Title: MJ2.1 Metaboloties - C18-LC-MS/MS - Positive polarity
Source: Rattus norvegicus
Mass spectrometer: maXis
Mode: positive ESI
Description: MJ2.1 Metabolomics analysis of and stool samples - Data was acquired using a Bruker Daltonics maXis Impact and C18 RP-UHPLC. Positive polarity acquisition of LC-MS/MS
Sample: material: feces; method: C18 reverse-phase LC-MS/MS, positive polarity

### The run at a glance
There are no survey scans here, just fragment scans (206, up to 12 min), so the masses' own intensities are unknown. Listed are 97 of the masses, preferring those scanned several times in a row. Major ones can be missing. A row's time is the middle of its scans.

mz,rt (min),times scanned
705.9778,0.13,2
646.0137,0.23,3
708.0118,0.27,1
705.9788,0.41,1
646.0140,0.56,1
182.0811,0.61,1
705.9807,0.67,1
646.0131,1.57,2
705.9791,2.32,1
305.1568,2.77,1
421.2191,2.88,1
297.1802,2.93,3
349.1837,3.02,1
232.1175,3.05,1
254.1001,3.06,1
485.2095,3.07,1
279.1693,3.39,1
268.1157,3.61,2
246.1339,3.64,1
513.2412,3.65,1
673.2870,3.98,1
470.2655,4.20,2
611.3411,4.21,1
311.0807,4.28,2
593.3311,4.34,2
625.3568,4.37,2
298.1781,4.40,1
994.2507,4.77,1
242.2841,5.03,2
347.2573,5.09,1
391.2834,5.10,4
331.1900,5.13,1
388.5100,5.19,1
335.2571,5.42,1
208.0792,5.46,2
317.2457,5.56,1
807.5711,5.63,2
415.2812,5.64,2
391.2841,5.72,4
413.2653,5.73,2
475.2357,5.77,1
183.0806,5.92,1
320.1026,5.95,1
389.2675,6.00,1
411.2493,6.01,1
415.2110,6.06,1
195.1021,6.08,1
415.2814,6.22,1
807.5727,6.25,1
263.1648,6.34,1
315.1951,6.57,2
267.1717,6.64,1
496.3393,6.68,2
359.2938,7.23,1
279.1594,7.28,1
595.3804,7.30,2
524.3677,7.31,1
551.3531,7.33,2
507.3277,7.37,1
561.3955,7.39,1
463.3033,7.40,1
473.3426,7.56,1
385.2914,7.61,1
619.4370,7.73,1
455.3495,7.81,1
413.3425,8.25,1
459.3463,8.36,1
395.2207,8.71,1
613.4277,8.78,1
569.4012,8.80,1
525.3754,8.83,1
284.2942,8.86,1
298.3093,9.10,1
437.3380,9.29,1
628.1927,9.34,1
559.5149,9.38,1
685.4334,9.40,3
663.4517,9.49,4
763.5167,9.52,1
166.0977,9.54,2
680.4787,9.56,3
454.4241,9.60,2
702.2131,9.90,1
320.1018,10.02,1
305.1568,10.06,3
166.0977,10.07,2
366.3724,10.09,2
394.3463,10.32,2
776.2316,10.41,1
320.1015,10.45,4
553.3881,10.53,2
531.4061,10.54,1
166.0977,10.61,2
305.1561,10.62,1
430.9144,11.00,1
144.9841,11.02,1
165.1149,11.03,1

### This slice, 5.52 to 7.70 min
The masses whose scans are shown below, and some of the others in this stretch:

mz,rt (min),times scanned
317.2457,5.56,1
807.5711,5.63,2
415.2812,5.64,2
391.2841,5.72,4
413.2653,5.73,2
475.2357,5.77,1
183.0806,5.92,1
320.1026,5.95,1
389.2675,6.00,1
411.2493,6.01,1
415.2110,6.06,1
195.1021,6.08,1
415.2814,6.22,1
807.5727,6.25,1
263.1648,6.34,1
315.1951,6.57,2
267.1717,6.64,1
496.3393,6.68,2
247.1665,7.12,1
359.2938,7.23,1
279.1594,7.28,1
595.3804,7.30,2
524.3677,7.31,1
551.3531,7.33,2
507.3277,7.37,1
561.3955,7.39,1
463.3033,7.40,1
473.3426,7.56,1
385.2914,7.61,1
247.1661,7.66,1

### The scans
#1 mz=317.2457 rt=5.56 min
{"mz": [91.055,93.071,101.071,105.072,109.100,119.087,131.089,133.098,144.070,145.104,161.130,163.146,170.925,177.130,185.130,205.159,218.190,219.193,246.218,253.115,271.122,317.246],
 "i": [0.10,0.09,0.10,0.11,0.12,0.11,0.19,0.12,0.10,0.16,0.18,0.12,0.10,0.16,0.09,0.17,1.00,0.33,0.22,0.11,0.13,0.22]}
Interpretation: Tentative composition C21H33O2+. This scan alone may not settle the call. Much of the strong signal is not assigned to this ion.

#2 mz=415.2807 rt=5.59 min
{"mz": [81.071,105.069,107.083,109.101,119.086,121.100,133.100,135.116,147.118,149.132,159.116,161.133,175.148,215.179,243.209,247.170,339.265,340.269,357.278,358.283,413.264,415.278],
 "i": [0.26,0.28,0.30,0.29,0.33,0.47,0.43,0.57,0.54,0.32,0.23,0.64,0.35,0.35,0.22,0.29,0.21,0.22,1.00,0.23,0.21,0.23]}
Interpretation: Ion formula C24H40NaO4+; adduct and structure open. (p = 1.00). Class: Steroids and steroid derivatives.
Fragment ions: 105.069 = C8H9+; 109.101 = C8H13+; 119.086 = C9H11+; 121.100 = C9H13+; 133.100 = C10H13+; 135.116 = C10H15+; 149.132 = C11H17+; 161.133 = C12H17+; 175.148 = C13H19+; 215.179 = C16H23+; 247.170 = C16H23O2+; 339.265 = C22H36NaO+ (C2H4O3 lost); 415.278 = C24H40NaO4+ (precursor)

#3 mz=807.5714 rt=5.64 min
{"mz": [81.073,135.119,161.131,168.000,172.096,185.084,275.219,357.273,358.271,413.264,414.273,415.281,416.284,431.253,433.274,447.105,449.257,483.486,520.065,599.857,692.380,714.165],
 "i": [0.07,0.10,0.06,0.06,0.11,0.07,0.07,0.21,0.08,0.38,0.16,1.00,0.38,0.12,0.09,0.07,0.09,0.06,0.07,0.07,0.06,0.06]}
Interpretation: Tentative composition C48H80NaO8+.

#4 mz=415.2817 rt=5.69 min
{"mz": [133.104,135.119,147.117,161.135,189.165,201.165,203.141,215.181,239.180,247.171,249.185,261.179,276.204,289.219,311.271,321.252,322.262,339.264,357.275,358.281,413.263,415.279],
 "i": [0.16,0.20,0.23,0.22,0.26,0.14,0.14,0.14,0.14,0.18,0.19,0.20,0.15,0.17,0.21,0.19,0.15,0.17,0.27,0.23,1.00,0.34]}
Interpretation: Ion formula C24H40NaO4+; adduct and structure open.

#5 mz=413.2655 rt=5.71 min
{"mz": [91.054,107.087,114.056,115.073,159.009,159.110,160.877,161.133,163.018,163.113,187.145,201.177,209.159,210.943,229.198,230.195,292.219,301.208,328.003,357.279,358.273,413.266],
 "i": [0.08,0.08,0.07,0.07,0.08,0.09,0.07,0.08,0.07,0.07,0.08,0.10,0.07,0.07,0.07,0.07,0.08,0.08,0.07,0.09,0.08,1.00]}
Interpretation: Tentative composition C24H38NaO4+.

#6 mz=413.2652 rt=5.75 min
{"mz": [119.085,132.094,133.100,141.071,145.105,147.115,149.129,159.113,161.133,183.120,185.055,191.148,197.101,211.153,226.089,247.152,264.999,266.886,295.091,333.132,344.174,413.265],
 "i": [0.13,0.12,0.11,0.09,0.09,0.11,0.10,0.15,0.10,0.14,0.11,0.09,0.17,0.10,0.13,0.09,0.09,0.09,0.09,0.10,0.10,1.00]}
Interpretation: Tentative composition C24H38NaO4+.

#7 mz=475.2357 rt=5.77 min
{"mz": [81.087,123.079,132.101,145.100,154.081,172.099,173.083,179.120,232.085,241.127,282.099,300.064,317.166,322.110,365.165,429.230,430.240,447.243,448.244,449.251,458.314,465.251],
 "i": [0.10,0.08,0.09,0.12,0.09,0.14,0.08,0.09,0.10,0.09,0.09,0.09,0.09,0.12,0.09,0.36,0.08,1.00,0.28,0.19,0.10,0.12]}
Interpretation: Losses from the precursor: CH2O2 to 429.230. Ranked ion formulas (unconfirmed): C24H35N4O4S+ 0.11. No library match.

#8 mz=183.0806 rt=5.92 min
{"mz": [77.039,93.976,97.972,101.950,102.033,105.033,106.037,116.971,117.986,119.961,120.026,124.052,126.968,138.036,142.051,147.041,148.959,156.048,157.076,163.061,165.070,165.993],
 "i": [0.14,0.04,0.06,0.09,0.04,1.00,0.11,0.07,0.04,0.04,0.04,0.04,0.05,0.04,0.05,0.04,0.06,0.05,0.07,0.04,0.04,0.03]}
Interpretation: [M+H]+ of C13H10O; best candidate, uncertain: Benzophenone, O=C(c1ccccc1)c1ccccc1. (p = 0.58).
Fragment ions: 77.039 = C6H5+; 105.033 = C7H5O+ (C6H6 lost)
Candidates for C13H10O [M+H]+, with the chance of each: Benzophenone, O=C(c1ccccc1)c1ccccc1, p=0.58; Carlina oxide, C(#Cc1ccco1)Cc1ccccc1, p=0.05; Atractylodin, CC=CC#CC#CC=Cc1ccco1, p=0.03; something else, p=0.34

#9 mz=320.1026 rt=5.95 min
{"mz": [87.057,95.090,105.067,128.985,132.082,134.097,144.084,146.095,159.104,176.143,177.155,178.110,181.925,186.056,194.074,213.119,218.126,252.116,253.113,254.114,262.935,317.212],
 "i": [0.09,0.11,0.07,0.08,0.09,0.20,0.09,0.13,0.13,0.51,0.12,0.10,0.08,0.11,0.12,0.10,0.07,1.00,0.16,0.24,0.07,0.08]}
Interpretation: Ion C15H20ClNNaO3+, likely [M+Na]+ of C15H20ClNO3; structure open. This scan alone may not settle the call. (p = 0.82).
Fragment ions: 134.097 = C9H12N+; 159.104 = C11H13N+•; 176.143 = C12H18N+; 252.116 = C14H19ClNO+ (CHNaO2 lost); 254.114 = C14H17NNaO2+ (CH3ClO lost)

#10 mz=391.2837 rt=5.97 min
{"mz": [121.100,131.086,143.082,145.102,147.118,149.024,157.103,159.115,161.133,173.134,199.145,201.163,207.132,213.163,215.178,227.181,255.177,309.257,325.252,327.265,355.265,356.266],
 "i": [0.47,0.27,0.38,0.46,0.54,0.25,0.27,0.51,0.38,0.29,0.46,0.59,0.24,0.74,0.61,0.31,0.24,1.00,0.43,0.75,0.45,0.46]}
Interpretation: [M+H]+ of C24H38O4; best candidate, uncertain: 12-Ketolithocholic acid, CC(CCC(=O)O)C1CCC2C3CCC4CC(O)CCC4(C)C3CC(=O)C12C.

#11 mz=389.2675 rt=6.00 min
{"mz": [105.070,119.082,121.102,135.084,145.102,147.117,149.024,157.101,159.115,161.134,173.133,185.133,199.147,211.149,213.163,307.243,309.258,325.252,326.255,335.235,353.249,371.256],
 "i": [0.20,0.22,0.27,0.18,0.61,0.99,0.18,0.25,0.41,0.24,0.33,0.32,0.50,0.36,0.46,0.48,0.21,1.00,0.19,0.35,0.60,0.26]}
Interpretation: [M+H]+ of C24H36O4; best candidate, uncertain: 3,12-Diketocholanic acid, CC(CCC(=O)O)C1CCC2C3CCC4CC(=O)CCC4(C)C3CC(=O)C12C. (p = 0.66).
Fragment ions: 105.070 = C8H9+; 121.102 = C9H13+; 145.102 = C11H13+; 147.117 = C11H15+; 157.101 = C12H13+; 173.133 = C13H17+; 185.133 = C14H17+; 213.163 = C16H21+; 307.243 = C23H31+; 309.258 = C23H33+ (CH4O4 lost); 325.252 = C23H33O+ (CH2O2 + H2O lost); 353.249 = C24H33O2+ (2 H2O lost); 371.256 = C24H35O3+ (H2O lost)
Candidates for C24H36O4 [M+H]+, with the chance of each: 3,12-Diketocholanic acid, CC(CCC(=O)O)C1CCC2C3CCC4CC(=O)CCC4(C)C3CC(=O)C12C, p=0.66; 7,12-Dioxo-5beta-cholan-24-oic acid, CC(CCC(=O)O)C1CCC2C3C(=O)CC4CCCCC4(C)C3CC(=O)C12C, p=0.03; something else, p=0.31

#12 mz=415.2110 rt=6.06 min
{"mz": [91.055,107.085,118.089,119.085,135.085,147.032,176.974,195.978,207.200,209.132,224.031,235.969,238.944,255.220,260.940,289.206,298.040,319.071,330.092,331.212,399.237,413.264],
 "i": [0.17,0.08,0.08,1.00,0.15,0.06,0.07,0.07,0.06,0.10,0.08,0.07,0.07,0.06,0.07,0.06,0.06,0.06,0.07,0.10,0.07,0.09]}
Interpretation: Ion formula C24H31O6+; adduct and structure open. (p = 0.99).
Fragment ions: 91.055 = C7H7+; 107.085 = C8H11+; 119.085 = C9H11+; 209.132 = C16H17+

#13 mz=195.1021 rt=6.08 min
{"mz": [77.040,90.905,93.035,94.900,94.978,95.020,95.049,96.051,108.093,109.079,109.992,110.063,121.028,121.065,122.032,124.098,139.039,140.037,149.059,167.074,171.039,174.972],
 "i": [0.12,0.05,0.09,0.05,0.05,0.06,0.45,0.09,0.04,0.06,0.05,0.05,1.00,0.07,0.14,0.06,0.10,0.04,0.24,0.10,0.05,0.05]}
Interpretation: Ion C11H15O3+, likely [M+H]+ of C11H14O3; structure open. (p = 0.87).
Fragment ions: 95.049 = C6H7O+; 121.028 = C7H5O2+ (C4H10O lost); 121.065 = C8H9O+ (C3H6O2 lost); 139.039 = C7H7O3+ (C4H8 lost)
Candidates for C11H14O3 [M+H]+, with the chance of each: Butyl paraben, CCCCOC(=O)c1ccc(O)cc1, p=0.11; something else, p=0.89

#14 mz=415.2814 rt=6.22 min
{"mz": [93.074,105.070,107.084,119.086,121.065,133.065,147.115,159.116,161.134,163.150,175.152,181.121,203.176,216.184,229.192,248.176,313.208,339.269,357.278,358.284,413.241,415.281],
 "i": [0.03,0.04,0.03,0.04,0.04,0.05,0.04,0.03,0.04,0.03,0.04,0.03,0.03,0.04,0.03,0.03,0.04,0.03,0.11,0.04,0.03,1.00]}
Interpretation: Ion formula C24H40NaO4+; adduct and structure open. (p = 0.99). Class: Steroids and steroid derivatives.
Fragment ions: 105.070 = C8H9+; 119.086 = C9H11+; 121.065 = C8H9O+; 133.065 = C9H9O+; 159.116 = C12H15+; 339.269 = C24H35O+; 415.281 = C24H40NaO4+ (precursor)
Candidates for C24H40O4 [M+Na]+, with the chance of each: Deoxycholic acid, CC(CCC(=O)O)C1CCC2C3CCC4CC(O)CCC4(C)C3CC(O)C12C, p=0.11; ChenoDeoxyCholic acid, CC(CCC(=O)O)C1CCC2C3C(O)CC4CC(O)CCC4(C)C3CCC12C, p=0.07; CC(CCC(=O)O)C1CCC2C1C(C)CC1C2C(O)CC2CC(O)CCC21C, p=0.07; something else, p=0.75

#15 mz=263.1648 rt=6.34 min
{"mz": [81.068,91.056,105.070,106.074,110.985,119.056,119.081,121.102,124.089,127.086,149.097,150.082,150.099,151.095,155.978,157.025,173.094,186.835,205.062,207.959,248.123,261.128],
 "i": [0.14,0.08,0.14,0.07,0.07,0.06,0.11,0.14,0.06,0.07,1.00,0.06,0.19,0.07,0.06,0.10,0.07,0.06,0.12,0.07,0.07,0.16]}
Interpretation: Ion formula C16H23O3+; adduct and structure open. This scan alone may not settle the call. (p = 0.94).
Fragment ions: 105.070 = C8H9+; 149.097 = C10H13O+
Candidates for C16H22O3 [M+H]+, with the chance of each: CC(=CCc1c(O)cc(C)c(C)c1C)CCC(=O)O, p=0.12; something else, p=0.88

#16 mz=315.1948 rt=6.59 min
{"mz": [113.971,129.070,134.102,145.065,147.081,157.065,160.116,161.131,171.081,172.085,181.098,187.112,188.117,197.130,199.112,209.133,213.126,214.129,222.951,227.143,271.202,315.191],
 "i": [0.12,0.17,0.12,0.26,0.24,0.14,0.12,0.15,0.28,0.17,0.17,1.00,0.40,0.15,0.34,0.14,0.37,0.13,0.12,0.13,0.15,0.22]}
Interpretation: Ion C20H27O3+, likely [M+H]+ of C20H26O3; structure open. (p = 0.78).
Fragment ions: 129.070 = C10H9+; 145.065 = C10H9O+; 147.081 = C10H11O+; 157.065 = C11H9O+; 171.081 = C12H11O+; 187.112 = C13H15O+; 199.112 = C14H15O+; 209.133 = C16H17+; 227.143 = C16H19O+ (C4H8O2 lost)
Candidates for C20H26O3 [M+H]+, with the chance of each: CC(C)c1ccc2c(c1)C(=O)CC1C(C)(C(=O)O)CCCC21C, p=0.45; something else, p=0.55

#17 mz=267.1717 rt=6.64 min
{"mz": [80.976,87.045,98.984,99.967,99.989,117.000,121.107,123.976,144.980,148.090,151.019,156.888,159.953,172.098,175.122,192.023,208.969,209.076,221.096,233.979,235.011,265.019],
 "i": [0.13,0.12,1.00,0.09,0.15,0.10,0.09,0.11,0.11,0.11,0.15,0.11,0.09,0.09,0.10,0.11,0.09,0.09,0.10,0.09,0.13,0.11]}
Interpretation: Ion formula C12H28O4P+; adduct and structure open. Much of the strong signal is not assigned to this ion.

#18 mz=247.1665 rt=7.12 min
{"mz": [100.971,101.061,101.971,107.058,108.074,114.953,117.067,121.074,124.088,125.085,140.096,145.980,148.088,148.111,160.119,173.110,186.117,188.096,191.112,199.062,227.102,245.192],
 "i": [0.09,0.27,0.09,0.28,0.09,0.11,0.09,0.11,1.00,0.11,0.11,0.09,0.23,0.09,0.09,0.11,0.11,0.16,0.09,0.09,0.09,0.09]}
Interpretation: Tentative composition C12H19N6+. This spectrum alone may not be enough to confirm it.

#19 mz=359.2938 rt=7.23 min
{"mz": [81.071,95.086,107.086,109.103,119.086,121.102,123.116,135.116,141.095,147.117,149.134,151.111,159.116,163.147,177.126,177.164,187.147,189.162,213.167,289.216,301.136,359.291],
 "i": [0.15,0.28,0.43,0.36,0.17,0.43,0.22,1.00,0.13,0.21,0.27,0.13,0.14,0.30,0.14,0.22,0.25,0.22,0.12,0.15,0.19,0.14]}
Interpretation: Tentatively Lithocholic acid, CC(CCC(=O)O)C1CCC2C3CCC4CC(O)CCC4(C)C3CCC12C or a related isomer (C24H40O3, [M+H-H2O]+). (p = 0.52).
Fragment ions: 81.071 = C6H9+; 95.086 = C7H11+; 107.086 = C8H11+; 119.086 = C9H11+; 121.102 = C9H13+; 123.116 = C9H15+; 135.116 = C10H15+; 147.117 = C11H15+; 177.164 = C13H21+; 187.147 = C14H19+; 289.216 = C19H29O2+ (C5H10 lost); 359.291 = C24H39O2+ (precursor)
Candidates for C24H40O3 [M+H-H2O]+, with the chance of each: Lithocholic acid, CC(CCC(=O)O)C1CCC2C3CCC4CC(O)CCC4(C)C3CCC12C, p=0.46; CC(CCC(=O)O)C1CCC2C3CCC4CCCC(O)C4(C)C3CCC12C, p=0.04; CC(CCC1CCC2C3CCC4CC(O)CCC4(C)C3CCC12C)C(=O)O, p=0.03; something else, p=0.47

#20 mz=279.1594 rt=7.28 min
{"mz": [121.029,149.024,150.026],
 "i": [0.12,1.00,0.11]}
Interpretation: Ion C16H23O4+, likely [M+H]+ of C16H22O4; structure open. (p = 0.95). Class: Benzene and substituted derivatives.
Fragment ions: 149.024 = C8H5O3+
Candidates for C16H22O4 [M+H]+, with the chance of each: Dibutyl phthalate, CCCCOC(=O)c1ccccc1C(=O)OCCCC, p=0.48; Diisobutyl phthalate, CC(C)COC(=O)c1ccccc1C(=O)OCC(C)C, p=0.04; Octyl hydrogen phthalate, CCCCCCCCOC(=O)c1ccccc1C(=O)O, p=0.03; something else, p=0.45

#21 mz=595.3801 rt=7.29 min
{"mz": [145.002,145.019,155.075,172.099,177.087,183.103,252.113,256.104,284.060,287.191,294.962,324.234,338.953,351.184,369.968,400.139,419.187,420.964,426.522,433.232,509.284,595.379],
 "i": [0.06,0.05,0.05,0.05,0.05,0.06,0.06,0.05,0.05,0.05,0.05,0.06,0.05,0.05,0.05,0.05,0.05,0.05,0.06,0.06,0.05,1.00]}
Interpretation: Tentative composition C31H56NaO9+. Another ion of the same compound would help confirm this.

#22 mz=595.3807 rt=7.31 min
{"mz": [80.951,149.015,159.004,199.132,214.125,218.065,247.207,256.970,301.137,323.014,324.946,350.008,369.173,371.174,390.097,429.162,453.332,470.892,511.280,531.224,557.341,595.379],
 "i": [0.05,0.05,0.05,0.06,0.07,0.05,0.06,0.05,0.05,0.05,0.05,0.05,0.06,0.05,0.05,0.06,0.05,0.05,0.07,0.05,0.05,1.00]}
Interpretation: Tentative composition C31H56NaO9+. Another ion of the same compound would help confirm this.

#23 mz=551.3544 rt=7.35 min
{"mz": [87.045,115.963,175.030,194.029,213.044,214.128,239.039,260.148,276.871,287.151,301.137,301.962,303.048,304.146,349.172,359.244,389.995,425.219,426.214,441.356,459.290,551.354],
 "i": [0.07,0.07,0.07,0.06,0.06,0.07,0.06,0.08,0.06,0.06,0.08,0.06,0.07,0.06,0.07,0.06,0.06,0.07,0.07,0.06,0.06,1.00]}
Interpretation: Tentative composition C29H52NaO8+. Another ion of the same compound would help confirm this.

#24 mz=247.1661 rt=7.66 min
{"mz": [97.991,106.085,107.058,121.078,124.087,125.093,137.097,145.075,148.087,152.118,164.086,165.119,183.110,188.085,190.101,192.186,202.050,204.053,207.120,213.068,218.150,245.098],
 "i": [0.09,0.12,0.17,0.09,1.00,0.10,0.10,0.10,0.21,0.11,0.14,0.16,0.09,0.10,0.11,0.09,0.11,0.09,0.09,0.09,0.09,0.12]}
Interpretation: Tentative composition C12H19N6+. (p = 0.84).
Fragment ions: 124.087 = C6H10N3+; 148.087 = C8H10N3+ (C4H9N3 lost); 152.118 = C8H14N3+ (C4H5N3 lost)

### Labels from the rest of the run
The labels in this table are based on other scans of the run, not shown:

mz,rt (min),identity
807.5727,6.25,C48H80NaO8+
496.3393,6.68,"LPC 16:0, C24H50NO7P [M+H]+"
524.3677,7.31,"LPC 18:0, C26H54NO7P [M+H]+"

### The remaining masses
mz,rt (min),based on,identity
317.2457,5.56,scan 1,tentatively C21H33O2+ (the spectrum may be mixed)
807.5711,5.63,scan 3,tentatively C48H80NaO8+
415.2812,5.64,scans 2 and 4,C24H40NaO4+
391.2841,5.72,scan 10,"tentatively 12-Ketolithocholic acid, C24H38O4 [M+H]+"
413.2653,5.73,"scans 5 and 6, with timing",probably [M+Na]+ of the molecule that gives 391.2841 (tentatively 12-Ketolithocholic acid)
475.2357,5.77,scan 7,unknown
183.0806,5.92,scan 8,"tentatively Benzophenone, C13H10O [M+H]+, usually a lab contaminant"
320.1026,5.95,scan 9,probably C15H20ClNO3 [M+Na]+
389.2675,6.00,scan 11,"tentatively 3,12-Diketocholanic acid, C24H36O4 [M+H]+"
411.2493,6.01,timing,"probably [M+Na]+ of the molecule that gives 389.2675 (tentatively 3,12-Diketocholanic acid)"
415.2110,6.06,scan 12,C24H31O6+
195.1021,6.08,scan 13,probably C11H14O3 [M+H]+
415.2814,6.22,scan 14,C24H40NaO4+
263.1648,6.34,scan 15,probably C16H23O3+
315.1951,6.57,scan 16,probably C20H26O3 [M+H]+
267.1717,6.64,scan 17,probably C12H28O4P+ (the spectrum may be mixed)
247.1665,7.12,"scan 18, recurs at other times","tentatively C12H19N6+ (perhaps background, or a peak's tail)"
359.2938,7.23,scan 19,"tentatively Lithocholic acid or an isomer, C24H40O3 [M+H-H2O]+"
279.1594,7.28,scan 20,probably C16H22O4 [M+H]+
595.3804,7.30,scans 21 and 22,tentatively C31H56NaO9+
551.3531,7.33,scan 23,tentatively C29H52NaO8+
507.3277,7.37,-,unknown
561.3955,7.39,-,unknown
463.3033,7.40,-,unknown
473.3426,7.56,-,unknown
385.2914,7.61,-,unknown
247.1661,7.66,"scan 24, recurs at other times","tentatively C12H19N6+ (perhaps background, or a peak's tail)"

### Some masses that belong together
- At 5.72 min, 2 masses probably come from one molecule, tentatively 12-Ketolithocholic acid (C24H38O4): 391.2841 [M+H]+ and 413.2653 [M+Na]+.
- At 6.00 min, 2 masses probably come from one molecule, tentatively 3,12-Diketocholanic acid (C24H36O4): 389.2675 [M+H]+ and 411.2493 [M+Na]+.